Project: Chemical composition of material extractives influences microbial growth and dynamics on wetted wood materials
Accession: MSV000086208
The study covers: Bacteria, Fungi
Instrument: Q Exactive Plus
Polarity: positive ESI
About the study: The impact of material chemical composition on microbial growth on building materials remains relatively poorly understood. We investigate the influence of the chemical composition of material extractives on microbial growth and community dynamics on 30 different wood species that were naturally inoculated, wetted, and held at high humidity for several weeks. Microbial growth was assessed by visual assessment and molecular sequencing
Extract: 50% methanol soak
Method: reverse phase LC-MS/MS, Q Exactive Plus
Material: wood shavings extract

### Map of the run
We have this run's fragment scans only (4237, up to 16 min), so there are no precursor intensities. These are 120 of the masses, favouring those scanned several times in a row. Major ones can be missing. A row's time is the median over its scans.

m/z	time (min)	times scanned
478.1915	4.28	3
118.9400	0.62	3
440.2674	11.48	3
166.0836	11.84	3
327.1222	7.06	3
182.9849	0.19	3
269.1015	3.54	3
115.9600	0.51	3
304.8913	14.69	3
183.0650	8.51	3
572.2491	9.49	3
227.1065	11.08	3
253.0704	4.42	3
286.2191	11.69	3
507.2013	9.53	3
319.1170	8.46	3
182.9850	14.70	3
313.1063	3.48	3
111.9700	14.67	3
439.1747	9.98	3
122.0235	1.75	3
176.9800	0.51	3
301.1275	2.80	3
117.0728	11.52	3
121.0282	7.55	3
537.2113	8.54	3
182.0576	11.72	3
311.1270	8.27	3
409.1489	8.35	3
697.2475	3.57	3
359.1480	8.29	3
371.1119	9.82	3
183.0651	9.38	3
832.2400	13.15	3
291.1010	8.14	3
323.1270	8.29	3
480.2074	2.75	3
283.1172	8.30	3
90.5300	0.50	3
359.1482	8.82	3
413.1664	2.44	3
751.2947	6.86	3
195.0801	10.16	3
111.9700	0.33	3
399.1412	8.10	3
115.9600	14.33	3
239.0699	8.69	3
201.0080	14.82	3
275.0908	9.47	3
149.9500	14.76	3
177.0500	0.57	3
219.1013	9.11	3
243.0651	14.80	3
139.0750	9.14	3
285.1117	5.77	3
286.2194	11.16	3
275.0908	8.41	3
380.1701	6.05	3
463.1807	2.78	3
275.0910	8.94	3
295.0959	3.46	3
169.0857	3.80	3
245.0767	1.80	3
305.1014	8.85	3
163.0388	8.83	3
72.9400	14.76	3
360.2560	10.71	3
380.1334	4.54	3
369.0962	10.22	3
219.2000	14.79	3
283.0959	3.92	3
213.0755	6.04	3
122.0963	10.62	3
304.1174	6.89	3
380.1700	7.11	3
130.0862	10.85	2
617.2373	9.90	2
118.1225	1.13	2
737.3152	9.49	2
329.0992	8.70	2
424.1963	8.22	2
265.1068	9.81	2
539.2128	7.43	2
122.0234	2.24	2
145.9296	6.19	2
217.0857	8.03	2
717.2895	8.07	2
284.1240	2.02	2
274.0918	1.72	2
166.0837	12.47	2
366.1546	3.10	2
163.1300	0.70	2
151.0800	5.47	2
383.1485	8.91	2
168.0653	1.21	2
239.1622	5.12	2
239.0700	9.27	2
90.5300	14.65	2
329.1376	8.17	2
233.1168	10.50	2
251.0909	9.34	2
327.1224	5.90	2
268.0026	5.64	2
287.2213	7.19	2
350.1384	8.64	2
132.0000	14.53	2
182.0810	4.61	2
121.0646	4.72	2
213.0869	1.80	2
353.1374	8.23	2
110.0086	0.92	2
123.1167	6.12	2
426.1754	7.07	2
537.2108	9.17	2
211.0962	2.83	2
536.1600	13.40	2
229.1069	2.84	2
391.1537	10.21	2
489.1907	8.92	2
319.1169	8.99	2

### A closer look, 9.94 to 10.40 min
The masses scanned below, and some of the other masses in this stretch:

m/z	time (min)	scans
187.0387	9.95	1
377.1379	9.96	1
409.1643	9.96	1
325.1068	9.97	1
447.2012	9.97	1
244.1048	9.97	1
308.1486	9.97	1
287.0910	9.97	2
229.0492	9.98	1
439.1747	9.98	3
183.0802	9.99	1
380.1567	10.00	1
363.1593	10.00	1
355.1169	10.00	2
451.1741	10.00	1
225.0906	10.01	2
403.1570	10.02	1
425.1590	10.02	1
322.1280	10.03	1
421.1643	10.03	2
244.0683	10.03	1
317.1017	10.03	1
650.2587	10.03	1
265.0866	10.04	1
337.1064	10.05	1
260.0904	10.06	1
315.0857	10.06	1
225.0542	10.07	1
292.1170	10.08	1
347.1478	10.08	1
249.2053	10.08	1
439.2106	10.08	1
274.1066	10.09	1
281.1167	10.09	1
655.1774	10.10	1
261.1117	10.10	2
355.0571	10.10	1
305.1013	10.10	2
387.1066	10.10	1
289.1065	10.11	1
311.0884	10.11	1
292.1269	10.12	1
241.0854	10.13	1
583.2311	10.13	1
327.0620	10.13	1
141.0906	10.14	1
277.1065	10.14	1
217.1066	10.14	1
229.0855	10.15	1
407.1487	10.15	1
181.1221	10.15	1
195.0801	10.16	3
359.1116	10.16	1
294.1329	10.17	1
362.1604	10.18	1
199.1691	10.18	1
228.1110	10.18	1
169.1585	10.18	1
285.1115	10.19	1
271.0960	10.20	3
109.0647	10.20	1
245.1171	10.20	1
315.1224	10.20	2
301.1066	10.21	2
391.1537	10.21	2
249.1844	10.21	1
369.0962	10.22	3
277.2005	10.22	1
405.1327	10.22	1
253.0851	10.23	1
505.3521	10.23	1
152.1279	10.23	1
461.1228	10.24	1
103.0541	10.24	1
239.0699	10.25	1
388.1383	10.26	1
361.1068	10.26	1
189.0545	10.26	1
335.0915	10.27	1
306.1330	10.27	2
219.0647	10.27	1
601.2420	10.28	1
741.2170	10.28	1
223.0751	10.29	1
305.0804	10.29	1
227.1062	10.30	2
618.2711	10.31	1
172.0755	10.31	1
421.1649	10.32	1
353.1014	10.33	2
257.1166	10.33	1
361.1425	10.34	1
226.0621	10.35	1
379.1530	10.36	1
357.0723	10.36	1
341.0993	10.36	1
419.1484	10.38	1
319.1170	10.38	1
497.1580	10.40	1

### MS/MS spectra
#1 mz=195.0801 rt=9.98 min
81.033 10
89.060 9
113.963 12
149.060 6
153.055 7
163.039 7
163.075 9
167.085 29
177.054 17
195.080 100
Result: Fragment formulas: 167.085 C13H11+, 81.033 C5H5O+. Ion C14H11O+, likely [M+H]+ of C14H10O; structure open.

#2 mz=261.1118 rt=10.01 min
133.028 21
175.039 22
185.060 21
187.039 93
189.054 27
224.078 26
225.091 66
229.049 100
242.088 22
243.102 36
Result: Assigned ions: 243.102 C15H15O3+, 225.091 C15H13O2+, 189.054 C11H9O3+, 187.039 C11H7O3+, 185.060 C12H9O2+, 175.039 C10H7O3+. Ion C15H17O4+, likely [M+H]+ of C15H16O4; structure open.
Chance of each structure for C15H16O4 [M+H]+:
4-hydroxy-3-(3-hydroxy-3-methylbutyl)naphthalene-1,2-dione, CC(C)(O)CCC1=C(O)c2ccccc2C(=O)C1=O: 30%
none of these: 70%

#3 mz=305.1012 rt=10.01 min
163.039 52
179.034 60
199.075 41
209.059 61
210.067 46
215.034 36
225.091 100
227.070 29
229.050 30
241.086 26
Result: Assigned product ions: 225.091 C15H13O2+, 209.059 C14H9O2+, 179.034 C9H7O4+, 163.039 C9H7O3+. Tentative composition C16H17O6+.

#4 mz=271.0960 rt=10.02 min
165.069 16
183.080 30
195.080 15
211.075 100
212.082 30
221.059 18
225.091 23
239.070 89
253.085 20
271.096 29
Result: Peaks explained: 239.070 C15H11O3+, 211.075 C14H11O2+, 183.080 C13H11O+. Composition C16H15O4+; not identified further.

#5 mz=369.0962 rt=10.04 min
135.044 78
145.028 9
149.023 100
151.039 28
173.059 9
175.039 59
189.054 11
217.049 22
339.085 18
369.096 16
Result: Peaks explained: 175.039 C10H7O3+, 151.039 C8H7O3+, 149.023 C8H5O3+, 135.044 C8H7O2+. Ion C20H17O7+, likely [M+H]+ of C20H16O7; structure open.
Chance of each structure:
Gmelanone, O=C1C2COC1(c1ccc3c(c1)OCO3)COC2c1ccc2c(c1)OCO2 as [M+H]+: 11%
Arboreol, OC1(c2ccc3c(c2)OCO3)OCC2C(c3ccc4c(c3)OCO4)OCC21O as [M+H-H2O]+: 6%
none of these: 83%

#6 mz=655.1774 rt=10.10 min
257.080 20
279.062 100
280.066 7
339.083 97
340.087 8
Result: Ion C34H32NaO12+, likely [2M+Na]+ of C17H16O6; structure open. This ion alone may not settle the call.

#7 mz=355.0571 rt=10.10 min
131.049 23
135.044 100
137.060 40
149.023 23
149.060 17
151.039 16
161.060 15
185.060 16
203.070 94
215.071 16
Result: Elutes with scan 6, and together they fit one molecule, C17H16O6, as [2M+Na]+ there and [M+K]+ here. So this ion is probably C17H16KO6+.

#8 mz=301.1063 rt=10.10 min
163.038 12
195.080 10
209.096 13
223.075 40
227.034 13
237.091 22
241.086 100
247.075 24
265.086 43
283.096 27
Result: Peaks explained: 265.086 C17H13O3+, 241.086 C15H13O3+. Composition C17H17O5+; not identified further.
Chance of each structure for C17H16O5 [M+H]+:
O=C(O)C=Cc1ccc(O)c(O)c1CCc1ccc(O)cc1: 6%
O=C1CC(c2ccc(O)c(O)c2)C(Cc2ccc(O)cc2)O1 (in silico): 4%
none of these: 90%

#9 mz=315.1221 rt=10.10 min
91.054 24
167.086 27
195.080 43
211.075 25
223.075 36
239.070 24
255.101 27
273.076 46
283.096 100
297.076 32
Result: Composition C18H19O5+; not identified further.

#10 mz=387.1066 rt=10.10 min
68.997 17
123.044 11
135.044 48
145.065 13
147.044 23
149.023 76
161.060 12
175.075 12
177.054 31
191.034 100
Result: Fragments: 191.034 C10H7O4+, 149.023 C8H5O3+, 135.044 C8H7O2+. Ion C20H19O8+, likely [M+H]+ of C20H18O8; structure open.

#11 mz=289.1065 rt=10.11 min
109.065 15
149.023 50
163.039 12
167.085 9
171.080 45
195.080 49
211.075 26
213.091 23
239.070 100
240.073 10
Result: Fragment formulas: 239.070 C15H11O3+, 149.023 C8H5O3+. Ion C16H17O5+, likely [M+H]+ of C16H16O5; structure open.

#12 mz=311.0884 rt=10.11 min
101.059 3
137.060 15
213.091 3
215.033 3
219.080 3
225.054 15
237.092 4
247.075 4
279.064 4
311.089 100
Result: Ion C16H16NaO5+, likely [M+Na]+ of C16H16O5; structure open. This ion alone may not settle the call.

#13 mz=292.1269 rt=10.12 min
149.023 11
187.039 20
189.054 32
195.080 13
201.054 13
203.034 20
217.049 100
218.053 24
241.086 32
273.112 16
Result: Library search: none. Formula candidates: C14H18N3O4+, score 0.46.

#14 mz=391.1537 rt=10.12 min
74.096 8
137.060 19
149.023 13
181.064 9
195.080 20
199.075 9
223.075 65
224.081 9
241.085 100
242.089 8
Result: Fragment formulas: 241.085 C15H13O3+, 223.075 C15H11O2+, 195.080 C14H11O+, 137.060 C8H9O2+. Ion C24H23O5+, likely [M+H]+ of C24H22O5; structure open.

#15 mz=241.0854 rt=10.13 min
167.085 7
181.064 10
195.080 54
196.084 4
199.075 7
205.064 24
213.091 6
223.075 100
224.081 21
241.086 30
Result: Fragment formulas: 223.075 C15H11O2+, 205.064 C15H9O+, 199.075 C13H11O2+, 195.080 C14H11O+, 181.064 C13H9O+, 167.085 C13H11+. Composition C15H13O3+; not identified further.

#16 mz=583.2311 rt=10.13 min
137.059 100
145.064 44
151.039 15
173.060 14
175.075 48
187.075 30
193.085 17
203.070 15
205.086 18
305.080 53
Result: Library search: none. Formula candidates: C35H35O8+, score 0.13.

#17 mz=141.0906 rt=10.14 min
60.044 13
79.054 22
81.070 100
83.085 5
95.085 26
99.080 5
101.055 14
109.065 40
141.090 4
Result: Composition C8H13O2+; not identified further.

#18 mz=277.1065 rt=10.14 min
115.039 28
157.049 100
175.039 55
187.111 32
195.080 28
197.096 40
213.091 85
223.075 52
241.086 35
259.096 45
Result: Fragment formulas: 213.091 C14H13O2+, 175.039 C10H7O3+, 157.049 C7H9O4+. Ion C15H17O5+, likely [M+H]+ of C15H16O5; structure open.

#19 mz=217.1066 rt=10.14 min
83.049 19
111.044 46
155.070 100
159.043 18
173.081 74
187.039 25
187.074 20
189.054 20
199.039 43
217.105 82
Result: Tentative composition C9H14N4NaO+.

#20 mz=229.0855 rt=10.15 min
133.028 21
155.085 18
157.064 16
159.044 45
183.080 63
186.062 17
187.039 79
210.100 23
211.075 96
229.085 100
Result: Fragments: 211.075 C14H11O2+, 187.039 C11H7O3+. Ion C14H13O3+, likely [M+H]+ of C14H12O3; structure open.
Chance of each structure for C14H12O3 [M+H]+:
3-methyl-3,4-dihydro-1H-benzo[g]isochromene-5,10-dione, CC1CC2=C(CO1)C(=O)c1ccccc1C2=O: 6%
2-methyl-3,4-dihydro-2H-benzo[h]chromene-5,6-dione, CC1CCC2=C(O1)c1ccccc1C(=O)C2=O: 6%
2,2-dimethyl-3H-benzo[f][1]benzofuran-4,9-dione, CC1(C)CC2=C(O1)C(=O)c1ccccc1C2=O: 5%
none of these: 83%

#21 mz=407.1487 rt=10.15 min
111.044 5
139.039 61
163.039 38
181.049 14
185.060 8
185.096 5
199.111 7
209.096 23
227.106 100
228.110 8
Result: Fragments: 227.106 C15H15O2+, 163.039 C9H7O3+, 139.039 C7H7O3+. Tentative composition C24H23O6+.

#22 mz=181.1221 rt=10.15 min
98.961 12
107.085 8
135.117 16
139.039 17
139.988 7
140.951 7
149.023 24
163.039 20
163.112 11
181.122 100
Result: Assigned product ions: 163.112 C11H15O+, 135.117 C10H15+, 107.085 C8H11+. Composition C11H17O2+; not identified further.

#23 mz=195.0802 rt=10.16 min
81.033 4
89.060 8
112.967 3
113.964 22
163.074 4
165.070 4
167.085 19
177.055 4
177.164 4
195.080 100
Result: Fragment formulas: 167.085 C13H11+, 165.070 C13H9+, 81.033 C5H5O+. Ion C14H11O+, likely [M+H]+ of C14H10O; structure open.

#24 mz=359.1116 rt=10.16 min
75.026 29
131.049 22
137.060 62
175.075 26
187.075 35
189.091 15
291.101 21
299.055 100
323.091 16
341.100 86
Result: Assigned ions: 341.100 C19H17O6+, 299.055 C16H11O6+, 187.075 C12H11O2+, 137.060 C8H9O2+. Ion C19H19O7+, likely [M+H]+ of C19H18O7; structure open.

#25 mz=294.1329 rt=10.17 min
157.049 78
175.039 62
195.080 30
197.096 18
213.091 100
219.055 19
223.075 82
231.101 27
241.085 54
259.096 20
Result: Appears at about the same time as scan 18, and together they fit one molecule, C15H16O5, as [M+H]+ there and [M+NH4]+ here. So this ion is probably C15H20NO5+.

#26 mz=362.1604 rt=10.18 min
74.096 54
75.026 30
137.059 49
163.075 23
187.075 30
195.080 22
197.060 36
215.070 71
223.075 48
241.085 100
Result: Assigned product ions: 241.085 C15H13O3+, 215.070 C13H11O3+, 137.059 C8H9O2+, 74.096 C4H12N+. Tentative composition C19H24NO6+.

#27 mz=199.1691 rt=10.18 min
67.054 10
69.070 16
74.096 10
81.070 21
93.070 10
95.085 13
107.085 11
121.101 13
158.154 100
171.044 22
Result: Ion C12H23O2+, likely [M+H]+ of C12H22O2; structure open.

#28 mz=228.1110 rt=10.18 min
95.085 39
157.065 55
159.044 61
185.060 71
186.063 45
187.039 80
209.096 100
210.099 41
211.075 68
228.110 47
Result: Tentative composition C15H15O2+. What was isolated is the M+1 isotope of that ion.

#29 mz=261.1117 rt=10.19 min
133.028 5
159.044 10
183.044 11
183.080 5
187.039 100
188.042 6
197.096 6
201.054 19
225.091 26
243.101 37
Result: Assigned ions: 243.101 C15H15O3+, 225.091 C15H13O2+, 201.054 C12H9O3+, 187.039 C11H7O3+. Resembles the [M+H]+ spectrum of Lapachol (CC(C)=CCC1=C(O)C(=O)c2ccccc2C1=O, m/z 243.1016); the precursor differs by +H2O. Ion formula C15H17O4+. Probably water added: a hydrated form, or a less dehydrated ion of the same compound; the site is not known. The formula is firmer than the structure.

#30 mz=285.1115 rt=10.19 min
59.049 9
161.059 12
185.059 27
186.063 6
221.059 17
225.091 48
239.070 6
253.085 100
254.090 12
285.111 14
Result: Composition C17H17O4+; not identified further. This scan alone may not settle the call.

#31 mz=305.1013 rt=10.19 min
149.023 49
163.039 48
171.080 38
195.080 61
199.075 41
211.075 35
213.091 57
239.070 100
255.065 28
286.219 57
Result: Fragment formulas: 239.070 C15H11O3+, 213.091 C14H13O2+, 195.080 C14H11O+, 149.023 C8H5O3+. Tentative composition C16H17O6+.

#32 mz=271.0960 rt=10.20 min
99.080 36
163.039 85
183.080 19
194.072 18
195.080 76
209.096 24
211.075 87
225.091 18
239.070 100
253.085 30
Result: Fragment formulas: 239.070 C15H11O3+, 211.075 C14H11O2+, 163.039 C9H7O3+. Composition C16H15O4+; not identified further.

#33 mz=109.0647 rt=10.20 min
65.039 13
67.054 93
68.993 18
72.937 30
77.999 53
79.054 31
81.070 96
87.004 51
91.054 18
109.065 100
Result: Assigned ions: 81.070 C6H9+, 79.054 C6H7+, 67.054 C5H7+. Composition C7H9O+; not identified further.

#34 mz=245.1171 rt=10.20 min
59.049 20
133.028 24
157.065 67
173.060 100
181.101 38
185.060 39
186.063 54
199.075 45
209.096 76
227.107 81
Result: Assigned ions: 227.107 C15H15O2+, 173.060 C11H9O2+. Ion C15H17O3+, likely [M+H]+ of C15H16O3; structure open.

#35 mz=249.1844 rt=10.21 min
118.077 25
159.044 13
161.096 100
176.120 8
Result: Ion C16H25O2+, likely [M+H]+ of C16H24O2; structure open.

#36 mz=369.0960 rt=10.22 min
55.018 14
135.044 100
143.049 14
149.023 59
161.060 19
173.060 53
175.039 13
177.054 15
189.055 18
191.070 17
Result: Peaks explained: 149.023 C8H5O3+, 135.044 C8H7O2+. Ion C20H17O7+, likely [M+H]+ of C20H16O7; structure open. Likely class: Furanoid lignans.
Chance of each structure:
Gmelanone, O=C1C2COC1(c1ccc3c(c1)OCO3)COC2c1ccc2c(c1)OCO2 as [M+H]+: 11%
Arboreol, OC1(c2ccc3c(c2)OCO3)OCC2C(c3ccc4c(c3)OCO4)OCC21O as [M+H-H2O]+: 6%
none of these: 83%

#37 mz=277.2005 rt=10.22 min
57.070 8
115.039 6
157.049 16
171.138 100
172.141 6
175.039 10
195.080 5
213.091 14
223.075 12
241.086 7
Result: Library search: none. Formula candidates: C14H29O5+, score 0.13. Small ions: 57.070 C4H9+.

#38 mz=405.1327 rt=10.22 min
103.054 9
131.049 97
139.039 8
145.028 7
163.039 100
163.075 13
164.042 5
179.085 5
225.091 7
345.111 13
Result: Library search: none. Formula candidates: C16H25N2O8S+, score 0.09. Mass differences fit C2H4O2 to 345.111. Small ions: 103.054 C8H7+.

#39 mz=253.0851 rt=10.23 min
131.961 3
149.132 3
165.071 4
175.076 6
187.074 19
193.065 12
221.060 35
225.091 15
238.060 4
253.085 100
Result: Fragments: 221.060 C15H9O2+, 187.074 C12H11O2+. Composition C16H13O3+; not identified further.
Chance of each structure for C16H14O4 [M+H-H2O]+:
COc1cc(C=CC(=O)c2ccccc2O)ccc1O: 10%
COc1cc(C=CC(=O)c2ccc(O)cc2)ccc1O: 4%
none of these: 86%

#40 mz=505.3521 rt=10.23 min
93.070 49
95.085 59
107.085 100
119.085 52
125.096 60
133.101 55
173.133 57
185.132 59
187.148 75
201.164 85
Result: Ion C30H49O6+, likely [M+H]+ of C30H48O6; structure open.

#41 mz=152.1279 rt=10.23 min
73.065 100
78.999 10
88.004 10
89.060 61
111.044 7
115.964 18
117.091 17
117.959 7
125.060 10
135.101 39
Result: Assigned product ions: 135.101 C6H15O3+, 117.091 C6H13O2+, 89.060 C4H9O2+, 73.065 C4H9O+. Tentatively 2-(2-Ethoxyethoxy)ethanol, CCOCCOCCO (C6H14O3, [M+NH4]+). Likely class: Organooxygen compounds.
Chance of each structure for C6H14O3 [M+NH4]+:
2-(2-Ethoxyethoxy)ethanol, CCOCCOCCO: 57%
none of these: 43%

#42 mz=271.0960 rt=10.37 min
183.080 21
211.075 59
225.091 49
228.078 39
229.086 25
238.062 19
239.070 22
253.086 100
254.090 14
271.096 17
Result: Fragment formulas: 253.086 C16H13O3+, 239.070 C15H11O3+, 229.086 C14H13O3+, 225.091 C15H13O2+, 211.075 C14H11O2+, 183.080 C13H11O+. Level 3: related to the [M+H-H2O]+ ion of Beijinchrome D, CC(=O)c1c(O)cc2cccc3c2c1CC(C)(O)O3, with +CH2O (+30.0106 Da). That gives C16H15O4+. The link is tentative.

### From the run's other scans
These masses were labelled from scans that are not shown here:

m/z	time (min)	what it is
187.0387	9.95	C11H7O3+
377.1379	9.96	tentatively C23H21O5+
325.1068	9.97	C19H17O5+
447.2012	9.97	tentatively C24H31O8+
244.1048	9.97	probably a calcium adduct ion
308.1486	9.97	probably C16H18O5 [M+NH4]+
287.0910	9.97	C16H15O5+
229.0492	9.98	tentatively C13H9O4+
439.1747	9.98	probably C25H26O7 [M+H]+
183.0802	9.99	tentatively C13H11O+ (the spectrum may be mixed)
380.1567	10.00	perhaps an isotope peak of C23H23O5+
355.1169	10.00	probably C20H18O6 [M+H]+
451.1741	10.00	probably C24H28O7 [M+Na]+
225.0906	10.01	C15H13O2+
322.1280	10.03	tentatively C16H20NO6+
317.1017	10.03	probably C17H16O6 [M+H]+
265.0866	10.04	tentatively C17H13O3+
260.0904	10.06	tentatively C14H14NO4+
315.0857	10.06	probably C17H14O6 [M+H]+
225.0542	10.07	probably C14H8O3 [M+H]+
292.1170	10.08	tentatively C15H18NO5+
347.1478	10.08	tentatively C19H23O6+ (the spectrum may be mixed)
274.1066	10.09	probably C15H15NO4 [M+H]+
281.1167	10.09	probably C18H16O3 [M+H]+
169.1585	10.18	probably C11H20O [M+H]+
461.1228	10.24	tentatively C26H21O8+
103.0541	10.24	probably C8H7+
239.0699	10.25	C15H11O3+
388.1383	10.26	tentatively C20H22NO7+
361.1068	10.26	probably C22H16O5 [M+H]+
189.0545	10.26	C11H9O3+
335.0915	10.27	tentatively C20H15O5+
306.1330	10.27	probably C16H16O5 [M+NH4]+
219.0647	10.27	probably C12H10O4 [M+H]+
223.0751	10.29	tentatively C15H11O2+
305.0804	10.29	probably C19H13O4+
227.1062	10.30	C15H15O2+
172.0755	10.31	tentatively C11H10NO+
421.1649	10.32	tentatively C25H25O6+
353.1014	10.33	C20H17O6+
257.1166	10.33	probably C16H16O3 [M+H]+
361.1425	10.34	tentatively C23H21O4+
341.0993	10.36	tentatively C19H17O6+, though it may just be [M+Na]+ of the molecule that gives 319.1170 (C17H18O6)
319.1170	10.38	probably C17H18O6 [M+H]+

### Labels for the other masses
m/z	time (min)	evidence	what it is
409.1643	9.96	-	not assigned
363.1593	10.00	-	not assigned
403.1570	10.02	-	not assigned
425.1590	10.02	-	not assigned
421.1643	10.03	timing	probably [M+H-H2O]+ of the molecule that gives 439.1747 (C25H26O7)
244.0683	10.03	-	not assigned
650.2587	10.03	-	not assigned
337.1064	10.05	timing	probably [M+H-H2O]+ of the molecule that gives 355.1169 (C20H18O6)
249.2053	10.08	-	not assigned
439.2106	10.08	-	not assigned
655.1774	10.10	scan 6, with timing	probably [2M+Na]+ of the molecule that gives 317.1017 (C17H16O6)
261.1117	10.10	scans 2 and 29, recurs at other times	probably C15H16O4 [M+H]+ (perhaps background, or a peak's tail)
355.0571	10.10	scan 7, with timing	probably [M+K]+ of the molecule that gives 317.1017 (C17H16O6)
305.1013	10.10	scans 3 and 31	tentatively C16H17O6+
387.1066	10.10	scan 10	probably C20H18O8 [M+H]+
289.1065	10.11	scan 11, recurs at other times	probably C16H16O5 [M+H]+ (perhaps background, or a peak's tail)
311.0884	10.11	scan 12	probably C16H16O5 [M+Na]+
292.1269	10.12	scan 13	not assigned
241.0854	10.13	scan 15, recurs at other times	C15H13O3+ (perhaps background, or a peak's tail)
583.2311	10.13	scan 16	not assigned
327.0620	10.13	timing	probably [M+K]+ of the molecule that gives 311.0884 (C16H16O5)
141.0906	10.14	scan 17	C8H13O2+
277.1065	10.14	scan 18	probably C15H16O5 [M+H]+
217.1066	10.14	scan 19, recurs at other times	tentatively C9H14N4NaO+ (perhaps background, or a peak's tail)
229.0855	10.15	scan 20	probably C14H12O3 [M+H]+
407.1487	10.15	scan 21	tentatively C24H23O6+
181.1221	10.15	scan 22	probably C11H17O2+
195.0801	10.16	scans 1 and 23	probably C14H10O [M+H]+
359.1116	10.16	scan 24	probably C19H18O7 [M+H]+
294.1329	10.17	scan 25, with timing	probably [M+NH4]+ of the molecule that gives 277.1065 (C15H16O5)
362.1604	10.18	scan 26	tentatively C19H24NO6+
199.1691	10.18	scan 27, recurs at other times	probably C12H22O2 [M+H]+ (perhaps background, or a peak's tail)
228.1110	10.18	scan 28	perhaps an isotope peak of C15H15O2+
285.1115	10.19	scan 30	probably C17H17O4+
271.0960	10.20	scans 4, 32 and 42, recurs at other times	C16H15O4+ (perhaps background, or a peak's tail)
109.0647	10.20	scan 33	C7H9O+
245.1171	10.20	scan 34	probably C15H16O3 [M+H]+
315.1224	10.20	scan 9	C18H19O5+
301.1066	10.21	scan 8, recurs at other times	C17H17O5+ (perhaps background, or a peak's tail)
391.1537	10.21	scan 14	probably C24H22O5 [M+H]+
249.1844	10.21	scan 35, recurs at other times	probably C16H24O2 [M+H]+ (perhaps background, or a peak's tail)
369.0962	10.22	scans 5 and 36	probably C20H16O7 [M+H]+
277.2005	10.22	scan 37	not assigned
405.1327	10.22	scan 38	not assigned
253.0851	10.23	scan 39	C16H13O3+
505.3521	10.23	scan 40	probably C30H48O6 [M+H]+
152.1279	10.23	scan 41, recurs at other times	tentatively 2-(2-Ethoxyethoxy)ethanol, C6H14O3 [M+NH4]+, usually a lab contaminant (perhaps background, or a peak's tail)
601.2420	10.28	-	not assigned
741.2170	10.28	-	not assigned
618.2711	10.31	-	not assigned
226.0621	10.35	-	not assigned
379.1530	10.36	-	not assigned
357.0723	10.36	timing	probably [M+K]+ of the molecule that gives 319.1170 (C17H18O6)
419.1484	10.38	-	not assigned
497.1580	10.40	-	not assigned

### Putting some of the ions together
- At 9.98 min, 2 masses probably come from one molecule, C25H26O7: 439.1747 [M+H]+ and 421.1643 [M+H-H2O]+.
- At 10.00 min, 2 masses probably come from one molecule, C20H18O6: 355.1169 [M+H]+ and 337.1064 [M+H-H2O]+.
- At 10.03 min, 3 masses probably come from one molecule, C17H16O6: 317.1017 [M+H]+, 355.0571 [M+K]+ and 655.1774 [2M+Na]+.
- At 10.11 min, 2 masses probably come from one molecule, C16H16O5: 311.0884 [M+Na]+ and 327.0620 [M+K]+.
- At 10.14 min, 2 masses probably come from one molecule, C15H16O5: 277.1065 [M+H]+ and 294.1329 [M+NH4]+.
- At 10.38 min, 2 masses probably come from one molecule, C17H18O6: 319.1170 [M+H]+ and 357.0723 [M+K]+.